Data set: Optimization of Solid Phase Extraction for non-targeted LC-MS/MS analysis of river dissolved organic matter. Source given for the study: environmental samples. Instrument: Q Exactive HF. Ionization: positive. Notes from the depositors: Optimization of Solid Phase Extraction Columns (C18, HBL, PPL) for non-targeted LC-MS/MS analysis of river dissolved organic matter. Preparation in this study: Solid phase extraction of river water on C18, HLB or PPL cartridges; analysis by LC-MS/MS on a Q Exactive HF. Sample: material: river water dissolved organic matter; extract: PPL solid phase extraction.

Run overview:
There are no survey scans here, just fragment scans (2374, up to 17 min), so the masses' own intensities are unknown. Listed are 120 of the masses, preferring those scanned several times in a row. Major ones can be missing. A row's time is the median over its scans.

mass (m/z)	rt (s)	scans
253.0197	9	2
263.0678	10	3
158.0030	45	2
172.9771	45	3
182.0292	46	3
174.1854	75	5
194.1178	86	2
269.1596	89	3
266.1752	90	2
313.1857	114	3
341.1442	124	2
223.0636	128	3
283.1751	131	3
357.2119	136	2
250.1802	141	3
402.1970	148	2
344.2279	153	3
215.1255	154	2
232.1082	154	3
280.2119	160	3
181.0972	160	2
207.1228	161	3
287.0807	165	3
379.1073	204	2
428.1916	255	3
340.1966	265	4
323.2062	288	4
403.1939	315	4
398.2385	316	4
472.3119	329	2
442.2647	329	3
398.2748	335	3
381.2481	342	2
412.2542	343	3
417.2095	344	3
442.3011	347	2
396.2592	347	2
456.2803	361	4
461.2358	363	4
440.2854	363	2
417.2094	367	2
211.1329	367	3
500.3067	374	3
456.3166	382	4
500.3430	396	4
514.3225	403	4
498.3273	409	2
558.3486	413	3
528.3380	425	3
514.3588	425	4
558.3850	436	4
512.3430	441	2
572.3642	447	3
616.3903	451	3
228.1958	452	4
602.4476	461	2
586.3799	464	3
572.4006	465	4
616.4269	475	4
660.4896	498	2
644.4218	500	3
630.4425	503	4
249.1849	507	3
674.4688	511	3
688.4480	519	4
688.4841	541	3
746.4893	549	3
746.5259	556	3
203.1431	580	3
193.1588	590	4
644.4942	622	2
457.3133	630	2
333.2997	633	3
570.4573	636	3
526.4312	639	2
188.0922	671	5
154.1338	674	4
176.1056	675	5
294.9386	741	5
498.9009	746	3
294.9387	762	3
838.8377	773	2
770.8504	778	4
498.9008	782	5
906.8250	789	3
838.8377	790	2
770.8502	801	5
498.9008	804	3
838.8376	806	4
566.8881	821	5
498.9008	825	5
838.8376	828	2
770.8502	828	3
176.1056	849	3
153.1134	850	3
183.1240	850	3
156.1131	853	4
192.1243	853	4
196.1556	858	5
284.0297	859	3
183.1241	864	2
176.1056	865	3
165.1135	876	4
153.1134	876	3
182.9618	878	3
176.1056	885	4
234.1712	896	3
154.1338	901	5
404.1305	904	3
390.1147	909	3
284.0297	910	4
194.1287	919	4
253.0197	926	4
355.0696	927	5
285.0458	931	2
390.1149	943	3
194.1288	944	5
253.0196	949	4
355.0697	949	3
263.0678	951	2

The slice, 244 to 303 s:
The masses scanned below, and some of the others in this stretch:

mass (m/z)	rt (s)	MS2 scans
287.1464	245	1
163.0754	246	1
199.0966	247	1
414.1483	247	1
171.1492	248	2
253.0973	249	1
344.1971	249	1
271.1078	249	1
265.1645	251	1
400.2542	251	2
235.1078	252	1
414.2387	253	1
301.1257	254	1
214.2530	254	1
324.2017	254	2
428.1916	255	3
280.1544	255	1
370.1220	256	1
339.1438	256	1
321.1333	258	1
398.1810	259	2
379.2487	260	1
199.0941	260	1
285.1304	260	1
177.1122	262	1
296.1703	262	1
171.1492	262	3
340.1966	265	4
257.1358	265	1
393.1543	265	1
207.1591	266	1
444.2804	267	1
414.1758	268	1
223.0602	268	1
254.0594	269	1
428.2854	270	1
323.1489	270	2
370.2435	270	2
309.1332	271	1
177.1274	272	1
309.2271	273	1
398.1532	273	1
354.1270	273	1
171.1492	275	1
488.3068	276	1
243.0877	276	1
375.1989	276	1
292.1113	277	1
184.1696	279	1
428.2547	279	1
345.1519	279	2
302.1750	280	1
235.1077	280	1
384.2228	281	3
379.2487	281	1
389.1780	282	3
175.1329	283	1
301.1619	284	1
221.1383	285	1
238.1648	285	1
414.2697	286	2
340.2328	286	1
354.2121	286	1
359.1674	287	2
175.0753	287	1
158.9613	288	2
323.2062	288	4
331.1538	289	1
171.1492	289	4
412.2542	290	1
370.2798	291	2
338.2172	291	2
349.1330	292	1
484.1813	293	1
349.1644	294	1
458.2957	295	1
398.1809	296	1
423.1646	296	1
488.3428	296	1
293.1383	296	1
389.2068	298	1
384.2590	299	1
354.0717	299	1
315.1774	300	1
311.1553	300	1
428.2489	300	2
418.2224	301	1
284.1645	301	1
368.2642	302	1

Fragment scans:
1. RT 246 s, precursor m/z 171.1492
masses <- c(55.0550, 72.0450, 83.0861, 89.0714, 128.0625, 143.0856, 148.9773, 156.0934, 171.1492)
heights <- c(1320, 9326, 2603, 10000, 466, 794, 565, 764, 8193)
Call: Likely formula C9H18N2O ([M+H]+, ion C9H19N2O+). Confidence 0.89.
Assigned peaks:
- 171.1492 C9H19N2O+ precursor
- 89.0714 C3H9N2O+ (C6H10 lost)
- 83.0861 C6H11+ (C3H8N2O lost)
- 72.0450 C3H6NO+ (C6H13N lost)
- 55.0550 C4H7+
Candidates for C9H18N2O [M+H]+, with the chance of each:
- 3-Cyclohexyl-1,1-dimethylurea, CN(C)C(=O)NC1CCCCC1: 0.23
- not listed: 0.77

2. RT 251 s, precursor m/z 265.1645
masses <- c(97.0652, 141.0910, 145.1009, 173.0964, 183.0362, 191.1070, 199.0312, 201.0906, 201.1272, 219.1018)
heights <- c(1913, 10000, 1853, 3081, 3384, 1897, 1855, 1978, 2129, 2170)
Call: Likely formula C12H24O6 ([M+H]+, ion C12H25O6+).

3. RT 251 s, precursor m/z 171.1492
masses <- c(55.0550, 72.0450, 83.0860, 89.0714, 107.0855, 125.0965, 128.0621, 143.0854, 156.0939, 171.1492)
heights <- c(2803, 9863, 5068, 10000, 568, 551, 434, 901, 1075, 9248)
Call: Likely formula C9H18N2O ([M+H]+, ion C9H19N2O+). Confidence 0.89.
Assigned peaks:
- 171.1492 C9H19N2O+ precursor
- 125.0965 C8H13O+ (CH6N2 lost)
- 107.0855 C8H11+
- 89.0714 C3H9N2O+ (C6H10 lost)
- 83.0860 C6H11+ (C3H8N2O lost)
- 72.0450 C3H6NO+ (C6H13N lost)
- 55.0550 C4H7+
Candidates for C9H18N2O [M+H]+, with the chance of each:
- 3-Cyclohexyl-1,1-dimethylurea, CN(C)C(=O)NC1CCCCC1: 0.23
- not listed: 0.77

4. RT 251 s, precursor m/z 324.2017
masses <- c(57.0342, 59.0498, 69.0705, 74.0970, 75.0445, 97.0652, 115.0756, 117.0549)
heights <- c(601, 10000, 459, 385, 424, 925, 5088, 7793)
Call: Likely formula C14H26O7 ([M+NH4]+, ion C14H30NO7+). Confidence 0.82.
Assigned peaks:
- 117.0549 C5H9O3+
- 115.0756 C6H11O2+
- 97.0652 C6H9O+
- 75.0445 C3H7O2+
- 69.0705 C5H9+
- 59.0498 C3H7O+
- 57.0342 C3H5O+

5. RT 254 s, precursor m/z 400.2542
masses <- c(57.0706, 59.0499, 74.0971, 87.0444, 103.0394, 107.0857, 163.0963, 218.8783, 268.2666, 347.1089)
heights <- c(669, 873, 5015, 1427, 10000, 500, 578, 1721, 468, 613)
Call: Ion formula probably C17H38NO9+. Confidence 0.88.
Assigned peaks:
- 163.0963 C7H15O4+
- 107.0857 C8H11+
- 103.0394 C4H7O3+
- 87.0444 C4H7O2+
- 59.0499 C3H7O+
- 57.0706 C4H9+

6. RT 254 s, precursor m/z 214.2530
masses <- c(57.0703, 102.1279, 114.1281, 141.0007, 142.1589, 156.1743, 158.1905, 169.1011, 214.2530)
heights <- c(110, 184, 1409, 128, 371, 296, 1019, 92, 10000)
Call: The ion is C14H32N+. Confidence 1.00.
Assigned peaks:
- 214.2530 C14H32N+ precursor
- 158.1905 C10H24N+ (C4H8 lost)
- 156.1743 C10H22N+ (C4H10 lost)
- 142.1589 C9H20N+ (C5H12 lost)
- 114.1281 C7H16N+
- 102.1279 C6H16N+
- 57.0703 C4H9+

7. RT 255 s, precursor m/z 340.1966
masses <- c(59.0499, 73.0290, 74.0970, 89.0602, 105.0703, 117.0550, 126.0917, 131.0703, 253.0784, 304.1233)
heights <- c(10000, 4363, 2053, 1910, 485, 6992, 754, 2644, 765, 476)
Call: The ion is C14H30NO8+. Confidence 1.00.
Assigned peaks:
- 131.0703 C6H11O3+
- 117.0550 C5H9O3+
- 105.0703 C8H9+
- 89.0602 C4H9O2+
- 73.0290 C3H5O2+
- 59.0499 C3H7O+

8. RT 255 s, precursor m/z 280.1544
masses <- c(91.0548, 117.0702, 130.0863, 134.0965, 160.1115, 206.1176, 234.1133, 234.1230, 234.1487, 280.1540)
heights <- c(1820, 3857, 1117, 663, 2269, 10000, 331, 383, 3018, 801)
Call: The ion is C15H22NO4+. Confidence 1.00. Class: Carboxylic acids and derivatives.
Assigned peaks:
- 280.1540 C15H22NO4+ precursor
- 234.1487 C14H20NO2+ (CH2O2 lost)
- 206.1176 C12H16NO2+ (C3H6O2 lost)
- 160.1115 C11H14N+
- 134.0965 C9H12N+
- 130.0863 C6H12NO2+
- 117.0702 C9H9+
- 91.0548 C7H7+

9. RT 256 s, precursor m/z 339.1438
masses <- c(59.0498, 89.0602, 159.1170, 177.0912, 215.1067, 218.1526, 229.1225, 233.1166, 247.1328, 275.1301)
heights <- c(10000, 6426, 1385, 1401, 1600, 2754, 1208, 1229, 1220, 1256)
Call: Likely formula C17H22O7 ([M+H]+, ion C17H23O7+). Confidence 0.90.
Assigned peaks:
- 247.1328 C15H19O3+ (C2H4O4 lost)
- 233.1166 C14H17O3+
- 229.1225 C15H17O2+
- 215.1067 C14H15O2+
- 177.0912 C11H13O2+
- 159.1170 C12H15+
- 89.0602 C4H9O2+
- 59.0498 C3H7O+

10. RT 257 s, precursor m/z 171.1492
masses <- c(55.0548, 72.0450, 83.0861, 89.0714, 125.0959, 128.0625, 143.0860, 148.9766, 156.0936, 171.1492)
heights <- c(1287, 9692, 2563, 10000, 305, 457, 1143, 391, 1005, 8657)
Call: Likely formula C9H18N2O ([M+H]+, ion C9H19N2O+). Confidence 0.89.
Assigned peaks:
- 171.1492 C9H19N2O+ precursor
- 89.0714 C3H9N2O+ (C6H10 lost)
- 83.0861 C6H11+ (C3H8N2O lost)
- 72.0450 C3H6NO+ (C6H13N lost)
- 55.0548 C4H7+
Candidates for C9H18N2O [M+H]+, with the chance of each:
- 3-Cyclohexyl-1,1-dimethylurea, CN(C)C(=O)NC1CCCCC1: 0.24
- not listed: 0.76

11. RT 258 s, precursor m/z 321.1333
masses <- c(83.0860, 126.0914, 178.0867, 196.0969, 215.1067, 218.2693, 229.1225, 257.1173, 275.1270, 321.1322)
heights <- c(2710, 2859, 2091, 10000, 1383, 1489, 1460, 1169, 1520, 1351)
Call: Ion formula probably C17H21O6+. Much of the strong signal is not assigned to this ion.

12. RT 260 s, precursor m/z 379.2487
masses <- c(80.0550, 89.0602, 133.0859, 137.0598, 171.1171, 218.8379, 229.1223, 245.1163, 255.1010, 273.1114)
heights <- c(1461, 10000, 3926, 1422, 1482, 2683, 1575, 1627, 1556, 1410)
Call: Fragments with one fitting formula: 171.1171 C13H15+, 137.0598 C8H9O2+, 133.0859 C6H13O3+, 89.0602 C4H9O2+. Candidate ion formulas, none certain: C22H35O5+, score 0.26. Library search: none.

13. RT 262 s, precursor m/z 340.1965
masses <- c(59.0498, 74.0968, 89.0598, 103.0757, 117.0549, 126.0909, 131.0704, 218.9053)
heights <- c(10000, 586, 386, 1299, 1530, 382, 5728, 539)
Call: Likely formula C14H26O8 ([M+NH4]+, ion C14H30NO8+). Confidence 0.94.
Assigned peaks:
- 131.0704 C6H11O3+
- 117.0549 C5H9O3+
- 103.0757 C5H11O2+
- 59.0498 C3H7O+
Candidates for C14H26O8 [M+NH4]+, with the chance of each:
- CCOC(=O)COCCOCCOCCOCC(=O)OCC: 0.17
- not listed: 0.83

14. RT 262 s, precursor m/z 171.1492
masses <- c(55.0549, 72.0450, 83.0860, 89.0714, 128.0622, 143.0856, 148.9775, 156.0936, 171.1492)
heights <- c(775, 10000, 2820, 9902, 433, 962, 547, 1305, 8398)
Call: Likely formula C9H18N2O ([M+H]+, ion C9H19N2O+). Confidence 0.89.
Assigned peaks:
- 171.1492 C9H19N2O+ precursor
- 89.0714 C3H9N2O+ (C6H10 lost)
- 83.0860 C6H11+ (C3H8N2O lost)
- 72.0450 C3H6NO+ (C6H13N lost)
- 55.0549 C4H7+
Candidates for C9H18N2O [M+H]+, with the chance of each:
- 3-Cyclohexyl-1,1-dimethylurea, CN(C)C(=O)NC1CCCCC1: 0.23
- not listed: 0.77

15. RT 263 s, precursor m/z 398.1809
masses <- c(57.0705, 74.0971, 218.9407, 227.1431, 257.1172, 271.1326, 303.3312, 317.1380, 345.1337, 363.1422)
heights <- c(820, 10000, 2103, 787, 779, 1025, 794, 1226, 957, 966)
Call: Ion formula probably C19H28NO8+. Confidence 0.68.
Assigned peaks:
- 345.1337 C19H21O6+ (2 H2O + NH3 lost)
- 317.1380 C18H21O5+
- 271.1326 C17H19O3+
- 257.1172 C16H17O3+
- 227.1431 C16H19O+
- 74.0971 C4H12N+
- 57.0705 C4H9+

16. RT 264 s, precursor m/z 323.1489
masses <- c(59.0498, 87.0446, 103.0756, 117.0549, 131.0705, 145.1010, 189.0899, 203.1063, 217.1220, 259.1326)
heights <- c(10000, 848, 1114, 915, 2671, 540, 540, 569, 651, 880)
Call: Likely formula C17H22O6 ([M+H]+, ion C17H23O6+). Confidence 0.79.
Assigned peaks:
- 259.1326 C16H19O3+ (CH2O2 + H2O lost)
- 217.1220 C14H17O2+
- 203.1063 C13H15O2+
- 145.1010 C11H13+
- 131.0705 C6H11O3+
- 117.0549 C5H9O3+
- 103.0756 C5H11O2+
- 87.0446 C4H7O2+
- 59.0498 C3H7O+

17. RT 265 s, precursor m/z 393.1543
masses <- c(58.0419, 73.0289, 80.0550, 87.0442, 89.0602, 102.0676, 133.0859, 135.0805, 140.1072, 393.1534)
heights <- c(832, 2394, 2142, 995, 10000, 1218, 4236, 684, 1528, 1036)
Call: Likely formula C20H24O8 ([M+H]+, ion C20H25O8+). Confidence 0.93.
Assigned peaks:
- 393.1534 C20H25O8+ precursor
- 135.0805 C9H11O+
- 133.0859 C6H13O3+
- 89.0602 C4H9O2+
- 87.0442 C4H7O2+
- 73.0289 C3H5O2+

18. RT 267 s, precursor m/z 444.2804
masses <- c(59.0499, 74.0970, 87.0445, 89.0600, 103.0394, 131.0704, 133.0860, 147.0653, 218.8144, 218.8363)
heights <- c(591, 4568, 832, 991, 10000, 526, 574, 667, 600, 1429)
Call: The ion is C19H42NO10+. Confidence 0.99.
Assigned peaks:
- 147.0653 C6H11O4+
- 133.0860 C6H13O3+
- 131.0704 C6H11O3+
- 103.0394 C4H7O3+
- 89.0600 C4H9O2+
- 87.0445 C4H7O2+
- 59.0499 C3H7O+

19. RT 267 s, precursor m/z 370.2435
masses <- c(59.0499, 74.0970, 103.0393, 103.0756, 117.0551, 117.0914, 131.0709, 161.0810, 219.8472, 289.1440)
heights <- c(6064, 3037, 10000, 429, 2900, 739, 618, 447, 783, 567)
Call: The ion is C16H36NO8+. Confidence 0.99. Class: Carboxylic acids and derivatives.
Assigned peaks:
- 161.0810 C7H13O4+
- 131.0709 C6H11O3+
- 117.0914 C6H13O2+
- 117.0551 C5H9O3+
- 103.0756 C5H11O2+
- 103.0393 C4H7O3+
- 59.0499 C3H7O+

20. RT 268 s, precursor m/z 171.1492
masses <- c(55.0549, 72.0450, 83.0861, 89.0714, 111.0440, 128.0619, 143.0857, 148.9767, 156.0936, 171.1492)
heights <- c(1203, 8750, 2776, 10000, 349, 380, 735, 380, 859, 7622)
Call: Likely formula C9H18N2O ([M+H]+, ion C9H19N2O+). Confidence 0.89.
Assigned peaks:
- 171.1492 C9H19N2O+ precursor
- 89.0714 C3H9N2O+ (C6H10 lost)
- 83.0861 C6H11+ (C3H8N2O lost)
- 72.0450 C3H6NO+ (C6H13N lost)
- 55.0549 C4H7+
Candidates for C9H18N2O [M+H]+, with the chance of each:
- 3-Cyclohexyl-1,1-dimethylurea, CN(C)C(=O)NC1CCCCC1: 0.24
- not listed: 0.76

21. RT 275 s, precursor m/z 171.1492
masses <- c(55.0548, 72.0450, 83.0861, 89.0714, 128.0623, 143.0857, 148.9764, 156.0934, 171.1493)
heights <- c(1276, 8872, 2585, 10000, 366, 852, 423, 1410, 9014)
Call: Likely formula C9H18N2O ([M+H]+, ion C9H19N2O+). Confidence 0.89.
Assigned peaks:
- 171.1493 C9H19N2O+ precursor
- 89.0714 C3H9N2O+ (C6H10 lost)
- 83.0861 C6H11+ (C3H8N2O lost)
- 72.0450 C3H6NO+ (C6H13N lost)
- 55.0548 C4H7+
Candidates for C9H18N2O [M+H]+, with the chance of each:
- 3-Cyclohexyl-1,1-dimethylurea, CN(C)C(=O)NC1CCCCC1: 0.24
- not listed: 0.76

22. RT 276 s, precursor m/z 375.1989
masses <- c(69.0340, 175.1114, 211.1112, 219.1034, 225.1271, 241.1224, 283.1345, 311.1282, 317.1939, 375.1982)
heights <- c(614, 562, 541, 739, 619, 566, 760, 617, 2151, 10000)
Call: The ion is C16H32NaO8+. Another ion of the same compound would help confirm this.

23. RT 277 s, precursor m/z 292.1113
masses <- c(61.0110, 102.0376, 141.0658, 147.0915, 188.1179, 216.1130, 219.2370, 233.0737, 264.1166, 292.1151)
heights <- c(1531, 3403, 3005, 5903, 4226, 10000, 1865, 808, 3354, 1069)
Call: Likely formula C14H17N3O2S ([M+H]+, ion C14H18N3O2S+). Confidence 0.74.
Assigned peaks:
- 292.1151 C14H18N3O2S+ precursor
- 264.1166 C13H18N3OS+ (CO lost)
- 233.0737 C12H13N2OS+ (C2H5NO lost)
- 216.1130 C12H14N3O+ (C2H4OS lost)
- 188.1179 C11H14N3+
- 147.0915 C9H11N2+
- 141.0658 C6H9N2O2+
- 102.0376 C4H8NS+
- 61.0110 C2H5S+

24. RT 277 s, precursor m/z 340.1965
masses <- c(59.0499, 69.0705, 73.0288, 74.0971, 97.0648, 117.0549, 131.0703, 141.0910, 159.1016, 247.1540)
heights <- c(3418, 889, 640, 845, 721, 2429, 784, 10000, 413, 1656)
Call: Likely formula C14H26O8 ([M+NH4]+, ion C14H30NO8+). Confidence 0.98.
Assigned peaks:
- 247.1540 C12H23O5+ (C2H7NO3 lost)
- 159.1016 C8H15O3+
- 141.0910 C8H13O2+
- 131.0703 C6H11O3+
- 117.0549 C5H9O3+
- 97.0648 C6H9O+
- 73.0288 C3H5O2+
- 69.0705 C5H9+
- 59.0499 C3H7O+

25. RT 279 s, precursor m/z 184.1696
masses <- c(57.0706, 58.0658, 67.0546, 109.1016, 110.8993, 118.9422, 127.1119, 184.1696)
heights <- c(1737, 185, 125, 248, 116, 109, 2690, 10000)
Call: The ion is C11H22NO+. Confidence 1.00.
Assigned peaks:
- 184.1696 C11H22NO+ precursor
- 127.1119 C8H15O+ (C3H7N lost)
- 109.1016 C8H13+ (C3H9NO lost)
- 67.0546 C5H7+
- 58.0658 C3H8N+
- 57.0706 C4H9+

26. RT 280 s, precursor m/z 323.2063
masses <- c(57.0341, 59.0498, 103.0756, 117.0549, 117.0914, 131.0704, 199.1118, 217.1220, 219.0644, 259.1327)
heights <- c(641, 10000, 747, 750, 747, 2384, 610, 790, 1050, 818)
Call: Likely formula C15H30O7 ([M+H]+, ion C15H31O7+). Confidence 0.94.
Assigned peaks:
- 131.0704 C6H11O3+
- 117.0914 C6H13O2+
- 117.0549 C5H9O3+
- 103.0756 C5H11O2+
- 59.0498 C3H7O+
- 57.0341 C3H5O+

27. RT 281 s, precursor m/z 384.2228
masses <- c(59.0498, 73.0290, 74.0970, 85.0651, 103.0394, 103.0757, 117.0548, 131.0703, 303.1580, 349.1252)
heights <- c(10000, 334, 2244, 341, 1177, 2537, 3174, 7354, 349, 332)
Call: The ion is C16H34NO9+. Confidence 0.98.
Assigned peaks:
- 131.0703 C6H11O3+
- 117.0548 C5H9O3+
- 103.0757 C5H11O2+
- 103.0394 C4H7O3+
- 59.0498 C3H7O+

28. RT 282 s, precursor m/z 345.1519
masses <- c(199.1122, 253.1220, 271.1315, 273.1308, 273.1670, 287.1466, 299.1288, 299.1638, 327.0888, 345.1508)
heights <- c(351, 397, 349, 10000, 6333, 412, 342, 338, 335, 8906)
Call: Likely formula C14H26O8 ([M+Na]+, ion C14H26NaO8+). Confidence 0.83.
Assigned peaks:
- 345.1508 C14H26NaO8+ precursor
- 287.1466 C12H24NaO6+ (C2H2O2 lost)
- 273.1670 C12H26NaO5+ (C2O3 lost)
- 273.1308 C11H22NaO6+ (C3H4O2 lost)
Candidates for C14H26O8 [M+Na]+, with the chance of each:
- C=COCCOCCOCCOCCOCCOCC(=O)O: 0.08
- O=CCCOCCOCCOCCOCCOCCC(=O)O: 0.08
- not listed: 0.84

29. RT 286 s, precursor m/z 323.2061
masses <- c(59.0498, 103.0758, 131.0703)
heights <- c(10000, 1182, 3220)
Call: Likely formula C15H30O7 ([M+H]+, ion C15H31O7+). Confidence 0.98.
Assigned peaks:
- 131.0703 C6H11O3+
- 103.0758 C5H11O2+
- 59.0498 C3H7O+
Candidates for C15H30O7 [M+H]+, with the chance of each:
- CC(O)COC(C)COC(C)COC(C)COC(C)C(=O)O (in silico): 0.16
- CC(O)COC(C)COC(C)COC(C)COCCC(=O)O: 0.03
- not listed: 0.81

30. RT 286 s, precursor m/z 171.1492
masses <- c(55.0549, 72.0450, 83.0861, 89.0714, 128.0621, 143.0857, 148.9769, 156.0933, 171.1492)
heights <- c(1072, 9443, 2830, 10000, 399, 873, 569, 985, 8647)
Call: Likely formula C9H18N2O ([M+H]+, ion C9H19N2O+). Confidence 0.90.
Assigned peaks:
- 171.1492 C9H19N2O+ precursor
- 89.0714 C3H9N2O+ (C6H10 lost)
- 83.0861 C6H11+ (C3H8N2O lost)
- 72.0450 C3H6NO+ (C6H13N lost)
- 55.0549 C4H7+
Candidates for C9H18N2O [M+H]+, with the chance of each:
- 3-Cyclohexyl-1,1-dimethylurea, CN(C)C(=O)NC1CCCCC1: 0.24
- not listed: 0.76

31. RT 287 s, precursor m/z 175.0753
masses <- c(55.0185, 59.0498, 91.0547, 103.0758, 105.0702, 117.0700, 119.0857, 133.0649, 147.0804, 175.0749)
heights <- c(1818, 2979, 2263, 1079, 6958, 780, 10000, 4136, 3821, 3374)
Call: The ion is C11H11O2+. Confidence 1.00.
Assigned peaks:
- 175.0749 C11H11O2+ precursor
- 147.0804 C10H11O+ (CO lost)
- 133.0649 C9H9O+ (C2H2O lost)
- 119.0857 C9H11+ (C2O2 lost)
- 117.0700 C9H9+ (C2H2O2 lost)
- 105.0702 C8H9+ (C3H2O2 lost)
- 91.0547 C7H7+ (C4H4O2 lost)
- 59.0498 C3H7O+
- 55.0185 C3H3O+

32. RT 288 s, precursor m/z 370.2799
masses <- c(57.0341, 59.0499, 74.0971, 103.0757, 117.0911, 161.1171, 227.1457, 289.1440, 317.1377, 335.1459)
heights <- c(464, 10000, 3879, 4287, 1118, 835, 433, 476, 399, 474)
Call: The ion is C17H40NO7+. Confidence 1.00.
Assigned peaks:
- 161.1171 C8H17O3+
- 117.0911 C6H13O2+
- 103.0757 C5H11O2+
- 59.0499 C3H7O+
- 57.0341 C3H5O+

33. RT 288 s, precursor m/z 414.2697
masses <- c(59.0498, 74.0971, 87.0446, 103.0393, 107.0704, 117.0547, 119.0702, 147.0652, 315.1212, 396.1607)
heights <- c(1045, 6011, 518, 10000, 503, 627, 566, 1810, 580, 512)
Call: The ion is C18H40NO9+. Confidence 0.96.
Assigned peaks:
- 147.0652 C6H11O4+
- 119.0702 C5H11O3+
- 117.0547 C5H9O3+
- 107.0704 C4H11O3+
- 103.0393 C4H7O3+
- 87.0446 C4H7O2+
- 59.0498 C3H7O+

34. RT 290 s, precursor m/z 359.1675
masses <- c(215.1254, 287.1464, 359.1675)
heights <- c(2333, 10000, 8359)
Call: Likely formula C15H28O8 ([M+Na]+, ion C15H28NaO8+). Confidence 0.98.
Assigned peaks:
- 359.1675 C15H28NaO8+ precursor
- 287.1464 C12H24NaO6+ (C3H4O2 lost)
- 215.1254 C9H20NaO4+
Candidates for C15H28O8 [M+Na]+, with the chance of each:
- C=COCCOCCOCCOCCOCCOCCC(=O)O: 0.12
- not listed: 0.88

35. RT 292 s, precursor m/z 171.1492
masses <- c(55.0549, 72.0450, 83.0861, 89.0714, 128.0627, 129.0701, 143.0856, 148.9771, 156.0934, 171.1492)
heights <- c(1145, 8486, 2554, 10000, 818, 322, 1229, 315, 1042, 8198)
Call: Likely formula C9H18N2O ([M+H]+, ion C9H19N2O+). Confidence 0.91.
Assigned peaks:
- 171.1492 C9H19N2O+ precursor
- 89.0714 C3H9N2O+ (C6H10 lost)
- 83.0861 C6H11+ (C3H8N2O lost)
- 72.0450 C3H6NO+ (C6H13N lost)
- 55.0549 C4H7+
Candidates for C9H18N2O [M+H]+, with the chance of each:
- 3-Cyclohexyl-1,1-dimethylurea, CN(C)C(=O)NC1CCCCC1: 0.37
- not listed: 0.63

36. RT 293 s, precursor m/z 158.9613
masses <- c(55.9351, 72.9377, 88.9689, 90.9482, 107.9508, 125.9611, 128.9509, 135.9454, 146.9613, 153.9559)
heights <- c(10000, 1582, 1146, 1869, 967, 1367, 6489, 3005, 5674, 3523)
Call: Reads as salt cluster ion. Confidence 0.80.

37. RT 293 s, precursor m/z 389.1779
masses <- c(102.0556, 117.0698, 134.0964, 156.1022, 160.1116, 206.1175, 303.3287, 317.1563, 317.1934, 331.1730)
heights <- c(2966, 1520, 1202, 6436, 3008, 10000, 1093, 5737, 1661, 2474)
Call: Ion formula probably C16H30NaO9+. A better scan would help confirm this. Much of the strong signal is not assigned to this ion.

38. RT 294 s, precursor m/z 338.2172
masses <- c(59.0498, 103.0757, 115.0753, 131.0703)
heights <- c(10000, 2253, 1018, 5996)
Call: Ion formula probably C15H32NO7+. Confidence 0.75.
Assigned peaks:
- 131.0703 C6H11O3+
- 115.0753 C6H11O2+
- 103.0757 C5H11O2+
- 59.0498 C3H7O+

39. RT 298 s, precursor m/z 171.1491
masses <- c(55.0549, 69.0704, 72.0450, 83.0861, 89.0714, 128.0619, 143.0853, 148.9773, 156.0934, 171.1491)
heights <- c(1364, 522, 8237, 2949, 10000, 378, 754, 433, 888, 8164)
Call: Likely formula C9H18N2O ([M+H]+, ion C9H19N2O+). Confidence 0.89.
Assigned peaks:
- 171.1491 C9H19N2O+ precursor
- 89.0714 C3H9N2O+ (C6H10 lost)
- 83.0861 C6H11+ (C3H8N2O lost)
- 72.0450 C3H6NO+ (C6H13N lost)
- 69.0704 C5H9+
- 55.0549 C4H7+
Candidates for C9H18N2O [M+H]+, with the chance of each:
- 3-Cyclohexyl-1,1-dimethylurea, CN(C)C(=O)NC1CCCCC1: 0.24
- not listed: 0.76

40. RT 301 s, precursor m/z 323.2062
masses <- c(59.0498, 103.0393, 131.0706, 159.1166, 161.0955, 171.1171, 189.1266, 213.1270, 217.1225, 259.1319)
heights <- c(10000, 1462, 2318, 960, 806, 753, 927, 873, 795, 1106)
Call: Likely formula C15H30O7 ([M+H]+, ion C15H31O7+). Confidence 0.92.
Assigned peaks:
- 171.1171 C13H15+
- 161.0955 C11H13O+
- 159.1166 C12H15+
- 131.0706 C6H11O3+
- 103.0393 C4H7O3+
- 59.0498 C3H7O+

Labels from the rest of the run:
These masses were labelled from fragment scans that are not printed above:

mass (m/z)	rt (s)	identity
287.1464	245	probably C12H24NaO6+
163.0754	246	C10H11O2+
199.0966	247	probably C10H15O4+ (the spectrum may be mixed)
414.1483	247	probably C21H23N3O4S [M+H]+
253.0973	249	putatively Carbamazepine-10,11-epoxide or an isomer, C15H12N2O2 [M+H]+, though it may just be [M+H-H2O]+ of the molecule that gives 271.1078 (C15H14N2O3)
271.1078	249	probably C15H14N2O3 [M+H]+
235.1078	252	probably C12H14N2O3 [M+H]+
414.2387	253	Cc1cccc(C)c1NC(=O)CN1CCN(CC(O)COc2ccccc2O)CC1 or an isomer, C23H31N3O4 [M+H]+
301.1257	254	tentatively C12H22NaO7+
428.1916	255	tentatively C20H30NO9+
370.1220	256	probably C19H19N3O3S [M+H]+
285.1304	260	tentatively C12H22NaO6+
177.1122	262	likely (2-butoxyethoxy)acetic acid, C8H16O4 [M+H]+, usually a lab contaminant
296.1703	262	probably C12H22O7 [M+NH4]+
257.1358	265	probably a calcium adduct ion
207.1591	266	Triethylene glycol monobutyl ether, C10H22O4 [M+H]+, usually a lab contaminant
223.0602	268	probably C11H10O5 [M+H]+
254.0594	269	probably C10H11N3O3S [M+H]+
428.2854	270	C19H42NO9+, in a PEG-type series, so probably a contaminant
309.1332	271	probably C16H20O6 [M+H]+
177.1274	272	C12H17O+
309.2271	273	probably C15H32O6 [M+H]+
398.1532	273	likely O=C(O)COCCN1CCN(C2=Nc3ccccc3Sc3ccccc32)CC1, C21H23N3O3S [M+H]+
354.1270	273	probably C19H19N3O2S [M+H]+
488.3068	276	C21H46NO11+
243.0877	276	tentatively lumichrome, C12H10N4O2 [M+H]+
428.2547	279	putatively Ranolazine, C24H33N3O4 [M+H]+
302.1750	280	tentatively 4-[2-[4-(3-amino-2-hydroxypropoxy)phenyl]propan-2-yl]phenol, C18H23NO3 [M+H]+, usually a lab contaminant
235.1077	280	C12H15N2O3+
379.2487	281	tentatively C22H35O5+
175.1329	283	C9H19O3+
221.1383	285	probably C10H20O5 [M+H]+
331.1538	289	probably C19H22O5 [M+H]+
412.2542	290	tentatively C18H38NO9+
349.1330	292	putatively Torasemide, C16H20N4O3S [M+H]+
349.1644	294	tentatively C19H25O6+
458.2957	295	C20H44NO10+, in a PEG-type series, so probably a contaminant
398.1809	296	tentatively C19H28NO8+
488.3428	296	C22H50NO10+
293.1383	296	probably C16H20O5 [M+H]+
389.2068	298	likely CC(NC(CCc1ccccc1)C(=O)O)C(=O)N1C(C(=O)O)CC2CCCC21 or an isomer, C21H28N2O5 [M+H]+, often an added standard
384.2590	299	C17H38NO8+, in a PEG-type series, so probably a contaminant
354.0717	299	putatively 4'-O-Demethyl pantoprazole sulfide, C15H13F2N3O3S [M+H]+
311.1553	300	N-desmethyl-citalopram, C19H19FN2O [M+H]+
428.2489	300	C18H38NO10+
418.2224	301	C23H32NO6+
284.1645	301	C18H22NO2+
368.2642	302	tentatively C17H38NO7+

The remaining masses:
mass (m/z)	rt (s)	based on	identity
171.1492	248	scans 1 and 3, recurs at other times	probably C9H18N2O [M+H]+ (perhaps background, or a peak's tail)
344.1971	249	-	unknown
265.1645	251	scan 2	probably C12H24O6 [M+H]+
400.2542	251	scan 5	tentatively C17H38NO9+
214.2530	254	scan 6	C14H32N+
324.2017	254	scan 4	probably C14H26O7 [M+NH4]+
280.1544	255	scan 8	C15H22NO4+
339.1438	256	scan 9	probably C17H22O7 [M+H]+
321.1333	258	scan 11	tentatively C17H21O6+ (the spectrum may be mixed)
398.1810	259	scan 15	tentatively C19H28NO8+
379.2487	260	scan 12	unknown
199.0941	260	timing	probably [M+Na]+ of the molecule that gives 177.1122 (likely (2-butoxyethoxy)acetic acid), usually a lab contaminant
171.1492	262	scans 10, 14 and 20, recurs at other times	probably C9H18N2O [M+H]+ (perhaps background, or a peak's tail)
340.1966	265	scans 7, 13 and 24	probably C14H26O8 [M+NH4]+
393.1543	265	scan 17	probably C20H24O8 [M+H]+
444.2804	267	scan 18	C19H42NO10+
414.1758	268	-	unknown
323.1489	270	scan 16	probably C17H22O6 [M+H]+
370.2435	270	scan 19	C16H36NO8+, in a PEG-type series, so probably a contaminant
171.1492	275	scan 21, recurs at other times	probably C9H18N2O [M+H]+ (perhaps background, or a peak's tail)
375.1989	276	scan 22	probably C16H32NaO8+
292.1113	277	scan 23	probably C14H17N3O2S [M+H]+
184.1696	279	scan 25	C11H22NO+
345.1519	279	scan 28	probably C14H26O8 [M+Na]+
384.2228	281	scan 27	C16H34NO9+
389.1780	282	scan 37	tentatively C16H30NaO9+ (the spectrum may be mixed)
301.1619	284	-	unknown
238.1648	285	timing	probably [M+NH4]+ of the molecule that gives 221.1383 (C10H20O5)
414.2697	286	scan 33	C18H40NO9+, in a PEG-type series, so probably a contaminant
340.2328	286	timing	probably [M+NH4]+ of the molecule that gives 323.2062 (C15H30O7)
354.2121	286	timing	probably [M+NH4]+ of the molecule that gives 359.1674 (C15H28O8)
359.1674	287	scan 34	probably C15H28O8 [M+Na]+
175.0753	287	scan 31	C11H11O2+
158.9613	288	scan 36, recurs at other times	probably a salt cluster ion (perhaps background, or a peak's tail)
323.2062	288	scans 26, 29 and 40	probably C15H30O7 [M+H]+
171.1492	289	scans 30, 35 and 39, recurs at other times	probably C9H18N2O [M+H]+ (perhaps background, or a peak's tail)
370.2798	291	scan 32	C17H40NO7+
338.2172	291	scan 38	tentatively C15H32NO7+
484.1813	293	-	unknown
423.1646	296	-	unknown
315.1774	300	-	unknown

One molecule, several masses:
- At 262 s, 2 masses probably come from one molecule, likely (2-butoxyethoxy)acetic acid (C8H16O4), usually a lab contaminant: 177.1122 [M+H]+ and 199.0941 [M+Na]+.
- At 285 s, 2 masses probably come from one molecule, C10H20O5: 221.1383 [M+H]+ and 238.1648 [M+NH4]+.
- At 287 s, 2 masses probably come from one molecule, C15H28O8: 359.1674 [M+Na]+ and 354.2121 [M+NH4]+.
- At 288 s, 2 masses probably come from one molecule, C15H30O7: 323.2062 [M+H]+ and 340.2328 [M+NH4]+.